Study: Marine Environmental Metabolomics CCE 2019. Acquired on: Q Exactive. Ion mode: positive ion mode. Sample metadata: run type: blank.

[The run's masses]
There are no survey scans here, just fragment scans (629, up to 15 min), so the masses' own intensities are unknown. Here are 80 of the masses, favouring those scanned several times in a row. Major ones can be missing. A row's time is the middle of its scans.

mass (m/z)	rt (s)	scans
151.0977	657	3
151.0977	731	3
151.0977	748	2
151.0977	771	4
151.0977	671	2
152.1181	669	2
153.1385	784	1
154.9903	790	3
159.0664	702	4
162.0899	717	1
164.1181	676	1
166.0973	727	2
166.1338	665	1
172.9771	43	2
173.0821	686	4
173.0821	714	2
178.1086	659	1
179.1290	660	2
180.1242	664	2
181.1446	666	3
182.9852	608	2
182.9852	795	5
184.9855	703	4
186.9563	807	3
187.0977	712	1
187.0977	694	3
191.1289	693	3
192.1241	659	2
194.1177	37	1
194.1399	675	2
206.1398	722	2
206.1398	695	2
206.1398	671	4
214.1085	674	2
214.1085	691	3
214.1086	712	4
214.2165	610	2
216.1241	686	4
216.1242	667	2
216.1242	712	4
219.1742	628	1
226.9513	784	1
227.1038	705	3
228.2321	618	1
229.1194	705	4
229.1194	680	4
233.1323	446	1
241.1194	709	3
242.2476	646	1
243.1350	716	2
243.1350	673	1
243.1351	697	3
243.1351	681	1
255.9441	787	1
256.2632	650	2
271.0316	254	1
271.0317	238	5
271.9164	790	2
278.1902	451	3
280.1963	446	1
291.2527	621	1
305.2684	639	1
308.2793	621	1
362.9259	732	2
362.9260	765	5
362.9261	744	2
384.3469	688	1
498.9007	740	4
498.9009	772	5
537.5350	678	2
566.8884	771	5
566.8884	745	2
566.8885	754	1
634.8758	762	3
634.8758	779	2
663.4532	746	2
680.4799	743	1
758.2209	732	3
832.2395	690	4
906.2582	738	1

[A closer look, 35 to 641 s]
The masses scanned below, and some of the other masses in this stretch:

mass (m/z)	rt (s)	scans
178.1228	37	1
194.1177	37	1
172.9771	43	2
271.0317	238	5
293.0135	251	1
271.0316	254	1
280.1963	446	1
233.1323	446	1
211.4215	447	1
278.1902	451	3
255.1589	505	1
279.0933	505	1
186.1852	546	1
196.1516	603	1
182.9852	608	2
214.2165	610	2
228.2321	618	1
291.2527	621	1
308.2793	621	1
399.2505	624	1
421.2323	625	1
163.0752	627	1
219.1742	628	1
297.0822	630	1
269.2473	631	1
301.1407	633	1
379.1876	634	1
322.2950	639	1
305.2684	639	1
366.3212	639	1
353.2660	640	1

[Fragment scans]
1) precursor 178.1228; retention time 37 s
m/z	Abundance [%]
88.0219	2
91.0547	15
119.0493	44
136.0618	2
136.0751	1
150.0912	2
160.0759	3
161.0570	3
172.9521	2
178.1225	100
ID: Composition C11H16NO+; not identified further. Confidence 1.00.
Fragment ions: 178.1225 C11H16NO+ precursor; 150.0912 C9H12NO+ (C2H4 lost); 119.0493 C8H7O+ (C3H9N lost); 91.0547 C7H7+ (C4H9NO lost)

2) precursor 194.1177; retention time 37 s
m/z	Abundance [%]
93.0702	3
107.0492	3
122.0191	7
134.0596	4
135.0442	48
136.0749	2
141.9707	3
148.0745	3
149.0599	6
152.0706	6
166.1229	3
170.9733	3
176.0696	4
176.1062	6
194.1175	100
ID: C11H16NO2+; most likely C11H15NO2 as [M+H]+. No structure assigned. Confidence 0.96.
Fragment ions: 194.1175 C11H16NO2+ precursor; 166.1229 C10H16NO+ (CO lost); 152.0706 C8H10NO2+ (C3H6 lost); 149.0599 C9H9O2+ (C2H7N lost); 135.0442 C8H7O2+ (C3H9N lost); 134.0596 C8H8NO+ (C3H8O lost); 107.0492 C7H7O+ (C4H9NO lost); 93.0702 C7H9+

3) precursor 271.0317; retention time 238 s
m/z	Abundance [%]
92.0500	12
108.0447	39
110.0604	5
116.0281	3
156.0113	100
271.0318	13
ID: [M+H]+, C9H10N4O2S2, Cc1nnc(NS(=O)(=O)c2ccc(N)cc2)s1, sulfamethizole [level 2] Isomers are not excluded. Belongs to Benzenoids > Benzene and substituted derivatives.
Fragment ions: 271.0318 C9H11N4O2S2+ precursor; 156.0113 C6H6NO2S+ from *S(=O)(=O)c1ccc(N)cc1; 116.0281 C3H6N3S+; 110.0604 C6H8NO+; 108.0447 C6H6NO+; 92.0500 C6H6N+ from *c1ccc(N)cc1

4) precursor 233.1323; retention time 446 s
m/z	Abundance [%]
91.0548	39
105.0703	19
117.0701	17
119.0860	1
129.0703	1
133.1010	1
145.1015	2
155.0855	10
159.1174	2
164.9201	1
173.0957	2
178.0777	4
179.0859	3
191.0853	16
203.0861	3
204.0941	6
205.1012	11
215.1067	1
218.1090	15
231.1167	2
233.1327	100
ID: Composition C18H17+; not identified further. Confidence 1.00.
Fragment ions: 233.1327 C18H17+ precursor; 218.1090 C17H14+•; 205.1012 C16H13+ (C2H4 lost); 204.0941 C16H12+•; 203.0861 C16H11+ (C2H6 lost); 191.0853 C15H11+ (C3H6 lost); 179.0859 C14H11+ (C4H6 lost); 178.0777 C14H10+•; 155.0855 C12H11+ (C6H6 lost); 145.1015 C11H13+ (C7H4 lost); 117.0701 C9H9+; 105.0703 C8H9+; 91.0548 C7H7+

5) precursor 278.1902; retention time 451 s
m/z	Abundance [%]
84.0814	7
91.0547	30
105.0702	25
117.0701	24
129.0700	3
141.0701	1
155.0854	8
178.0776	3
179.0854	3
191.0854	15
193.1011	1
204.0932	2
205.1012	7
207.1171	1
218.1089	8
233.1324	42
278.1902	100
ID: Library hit: Amitriptyline; C20H23N; [M+H]+; CN(C)CCC=C1c2ccccc2CCc2ccccc21. (Benzenoids > Dibenzocycloheptenes).
Fragment ions: 278.1902 C20H24N+ precursor; 233.1324 C18H17+ (C2H7N lost); 218.1089 C17H14+•; 207.1171 C16H15+ from *C=C1c2ccccc2CCc2ccccc21; 205.1012 C16H13+ from *C=C1c2ccccc2CCc2ccccc21; 193.1011 C15H13+ (C5H11N lost); 191.0854 C15H11+ (C5H13N lost); 179.0854 C14H11+ (C6H13N lost); 155.0854 C12H11+; 141.0701 C11H9+; 129.0700 C10H9+; 117.0701 C9H9+; 105.0702 C8H9+; 91.0547 C7H7+ benzyl/tropylium; 84.0814 C5H10N+

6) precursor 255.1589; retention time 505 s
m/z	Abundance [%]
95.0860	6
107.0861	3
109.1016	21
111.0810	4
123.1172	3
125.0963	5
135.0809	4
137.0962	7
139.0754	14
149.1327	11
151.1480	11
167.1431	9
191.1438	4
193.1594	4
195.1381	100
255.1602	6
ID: Composition C14H23O4+; not identified further. Confidence 0.99.
Fragment ions: 255.1602 C14H23O4+ precursor; 195.1381 C12H19O2+ (C2H4O2 lost); 193.1594 C13H21O+ (CH2O3 lost); 167.1431 C11H19O+ (C3H4O3 lost); 151.1480 C11H19+; 149.1327 C11H17+; 139.0754 C8H11O2+; 137.0962 C9H13O+; 135.0809 C9H11O+; 125.0963 C8H13O+; 111.0810 C7H11O+; 109.1016 C8H13+; 95.0860 C7H11+

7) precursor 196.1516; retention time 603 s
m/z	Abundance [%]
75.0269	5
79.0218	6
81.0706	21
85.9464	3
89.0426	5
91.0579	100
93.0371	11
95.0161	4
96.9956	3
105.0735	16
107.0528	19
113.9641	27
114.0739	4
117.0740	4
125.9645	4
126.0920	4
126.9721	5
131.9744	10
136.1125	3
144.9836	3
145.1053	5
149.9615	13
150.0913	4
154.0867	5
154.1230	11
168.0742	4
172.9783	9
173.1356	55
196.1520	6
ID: No confident match or formula.

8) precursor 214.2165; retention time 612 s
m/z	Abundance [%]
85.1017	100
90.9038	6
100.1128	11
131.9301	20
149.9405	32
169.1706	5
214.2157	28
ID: C13H28NO+; most likely C13H27NO as [M+H]+. No structure assigned. Confidence 0.91.
Fragment ions: 214.2157 C13H28NO+ precursor; 100.1128 C6H14N+; 85.1017 C6H13+

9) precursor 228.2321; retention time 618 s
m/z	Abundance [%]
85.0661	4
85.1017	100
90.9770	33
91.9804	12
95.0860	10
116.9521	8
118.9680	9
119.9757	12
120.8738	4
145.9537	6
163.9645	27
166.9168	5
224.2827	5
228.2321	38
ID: Composition C14H30NO+; not identified further. Confidence 0.99.
Fragment ions: 228.2321 C14H30NO+ precursor; 95.0860 C7H11+; 85.1017 C6H13+

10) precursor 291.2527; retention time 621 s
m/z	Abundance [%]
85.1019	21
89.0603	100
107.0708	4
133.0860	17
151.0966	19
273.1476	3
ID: Composition C16H35O4+; not identified further. Confidence 1.00. Likely class: Organooxygen compounds.
Fragment ions: 151.0966 C6H15O4+; 85.1019 C6H13+

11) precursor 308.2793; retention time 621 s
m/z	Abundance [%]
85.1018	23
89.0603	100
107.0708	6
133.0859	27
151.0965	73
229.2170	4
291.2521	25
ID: [M+NH4]+ of C16H34O4; a weak lead is 2-[2-(2-decoxyethoxy)ethoxy]ethanol, CCCCCCCCCCOCCOCCOCCO or something close to it. Confidence 0.56. Likely class: Organooxygen compounds.
Fragment ions: 229.2170 C14H29O2+; 151.0965 C6H15O4+; 107.0708 C4H11O3+; 85.1018 C6H13+

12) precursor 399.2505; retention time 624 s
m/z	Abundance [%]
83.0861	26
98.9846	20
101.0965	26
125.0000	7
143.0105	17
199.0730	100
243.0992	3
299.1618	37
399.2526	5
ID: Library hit: Tri(butoxyethyl)phosphate; C18H39O7P; [M+H]+; CCCCOCCOP(=O)(OCCOCCCC)OCCOCCCC. Class: Organic acids and derivatives / Organic phosphoric acids and derivatives.
Fragment ions: 399.2526 C18H40O7P+ precursor; 299.1618 C12H28O6P+ from *OP(=O)(OCCOCCCC)OCCOCCCC; 243.0992 C8H20O6P+; 199.0730 C6H16O5P+; 143.0105 C2H8O5P+; 125.0000 C2H6O4P+; 101.0965 C6H13O+ from *CCOCCCC; 98.9846 H4O4P+; 83.0861 C6H11+

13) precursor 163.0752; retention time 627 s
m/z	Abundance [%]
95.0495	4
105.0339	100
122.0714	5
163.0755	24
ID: Composition C10H11O2+; not identified further. Confidence 1.00.
Fragment ions: 163.0755 C10H11O2+ precursor; 105.0339 C7H5O+ (C3H6O lost)
Chance of each structure for C10H10O2 [M+H]+: Allyl benzoate, C=CCOC(=O)c1ccccc1 0.29; Benzoylacetone, CC(=O)CC(=O)c1ccccc1 0.05; not listed 0.66

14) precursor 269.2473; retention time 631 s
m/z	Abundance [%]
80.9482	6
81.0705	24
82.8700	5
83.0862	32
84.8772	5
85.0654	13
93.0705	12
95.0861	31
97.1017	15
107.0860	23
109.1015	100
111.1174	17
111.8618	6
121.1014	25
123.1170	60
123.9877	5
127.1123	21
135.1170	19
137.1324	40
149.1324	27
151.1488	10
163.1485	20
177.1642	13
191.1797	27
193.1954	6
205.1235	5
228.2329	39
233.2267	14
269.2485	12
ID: C17H33O2+; most likely C17H32O2 as [M+H]+. No structure assigned. Confidence 0.83.
Fragment ions: 269.2485 C17H33O2+ precursor; 233.2267 C17H29+ (2 H2O lost); 193.1954 C14H25+ (C3H8O2 lost); 191.1797 C14H23+; 151.1488 C11H19+; 137.1324 C10H17+; 135.1170 C10H15+; 127.1123 C8H15O+; 123.1170 C9H15+; 121.1014 C9H13+; 111.1174 C8H15+; 109.1015 C8H13+; 107.0860 C8H11+; 97.1017 C7H13+; 95.0861 C7H11+; 93.0705 C7H9+; 85.0654 C5H9O+; 83.0862 C6H11+; 81.0705 C6H9+

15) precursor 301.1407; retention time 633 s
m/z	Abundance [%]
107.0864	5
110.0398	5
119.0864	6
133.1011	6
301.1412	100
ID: Composition C16H22NaO4+; not identified further. Confidence 0.95.
Fragment ions: 301.1412 C16H22NaO4+ precursor; 133.1011 C10H13+; 119.0864 C9H11+; 107.0864 C8H11+

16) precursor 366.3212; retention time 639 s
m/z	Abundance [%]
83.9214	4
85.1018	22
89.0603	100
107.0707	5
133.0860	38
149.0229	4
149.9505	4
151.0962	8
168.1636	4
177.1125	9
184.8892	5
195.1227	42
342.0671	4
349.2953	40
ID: C19H44NO5+; most likely C19H40O5 as [M+NH4]+. No structure assigned. Confidence 0.98. Likely class: Organooxygen compounds.
Fragment ions: 349.2953 C19H41O5+ (NH3 lost); 195.1227 C8H19O5+; 151.0962 C6H15O4+; 107.0707 C4H11O3+; 85.1018 C6H13+
Chance of each structure for C19H40O5 [M+NH4]+: 2-[2-[2-(2-undecoxyethoxy)ethoxy]ethoxy]ethanol, CCCCCCCCCCCOCCOCCOCCOCCO 0.49; not listed 0.51

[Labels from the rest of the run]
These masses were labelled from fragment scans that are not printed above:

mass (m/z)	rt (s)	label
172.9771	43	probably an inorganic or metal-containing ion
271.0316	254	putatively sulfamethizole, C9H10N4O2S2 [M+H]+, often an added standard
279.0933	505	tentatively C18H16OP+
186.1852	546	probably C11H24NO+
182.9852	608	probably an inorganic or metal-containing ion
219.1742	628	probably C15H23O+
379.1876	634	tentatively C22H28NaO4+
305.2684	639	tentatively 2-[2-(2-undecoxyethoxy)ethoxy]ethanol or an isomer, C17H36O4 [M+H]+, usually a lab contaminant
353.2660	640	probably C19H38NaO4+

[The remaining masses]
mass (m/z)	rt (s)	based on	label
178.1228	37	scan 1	C11H16NO+
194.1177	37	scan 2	probably C11H15NO2 [M+H]+
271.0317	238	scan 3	putatively sulfamethizole, C9H10N4O2S2 [M+H]+, often an added standard
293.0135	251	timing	probably [M+Na]+ of the molecule that gives 271.0316 (putatively sulfamethizole), often an added standard
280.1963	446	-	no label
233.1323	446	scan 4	C18H17+
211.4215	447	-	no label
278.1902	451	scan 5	putatively Amitriptyline, C20H23N [M+H]+
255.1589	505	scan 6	C14H23O4+
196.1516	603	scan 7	no label
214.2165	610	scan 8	probably C13H27NO [M+H]+
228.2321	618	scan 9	C14H30NO+
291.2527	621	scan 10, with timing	probably [M+H]+ of the molecule that gives 308.2793 (tentatively 2-[2-(2-decoxyethoxy)ethoxy]ethanol or an isomer), usually a lab contaminant
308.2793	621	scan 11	tentatively 2-[2-(2-decoxyethoxy)ethoxy]ethanol or an isomer, C16H34O4 [M+NH4]+, usually a lab contaminant
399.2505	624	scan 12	putatively Tri(butoxyethyl)phosphate, C18H39O7P [M+H]+, usually a lab contaminant
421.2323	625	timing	probably [M+Na]+ of the molecule that gives 399.2505 (putatively Tri(butoxyethyl)phosphate), usually a lab contaminant
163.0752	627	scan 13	C10H11O2+
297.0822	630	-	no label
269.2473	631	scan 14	probably C17H32O2 [M+H]+
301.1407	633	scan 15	C16H22NaO4+
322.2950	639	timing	probably [M+NH4]+ of the molecule that gives 305.2684 (tentatively 2-[2-(2-undecoxyethoxy)ethoxy]ethanol or an isomer), usually a lab contaminant
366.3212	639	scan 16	probably C19H40O5 [M+NH4]+

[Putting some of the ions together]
- At 254 s, 2 masses probably come from one molecule, putatively sulfamethizole (C9H10N4O2S2), often an added standard: 271.0316 [M+H]+ and 293.0135 [M+Na]+.
- At 621 s, 2 masses probably come from one molecule, tentatively 2-[2-(2-decoxyethoxy)ethoxy]ethanol or an isomer (C16H34O4), usually a lab contaminant: 308.2793 [M+NH4]+ and 291.2527 [M+H]+.
- At 624 s, 2 masses probably come from one molecule, putatively Tri(butoxyethyl)phosphate (C18H39O7P), usually a lab contaminant: 399.2505 [M+H]+ and 421.2323 [M+Na]+.
- At 639 s, 2 masses probably come from one molecule, tentatively 2-[2-(2-undecoxyethoxy)ethoxy]ethanol or an isomer (C17H36O4), usually a lab contaminant: 305.2684 [M+H]+ and 322.2950 [M+NH4]+.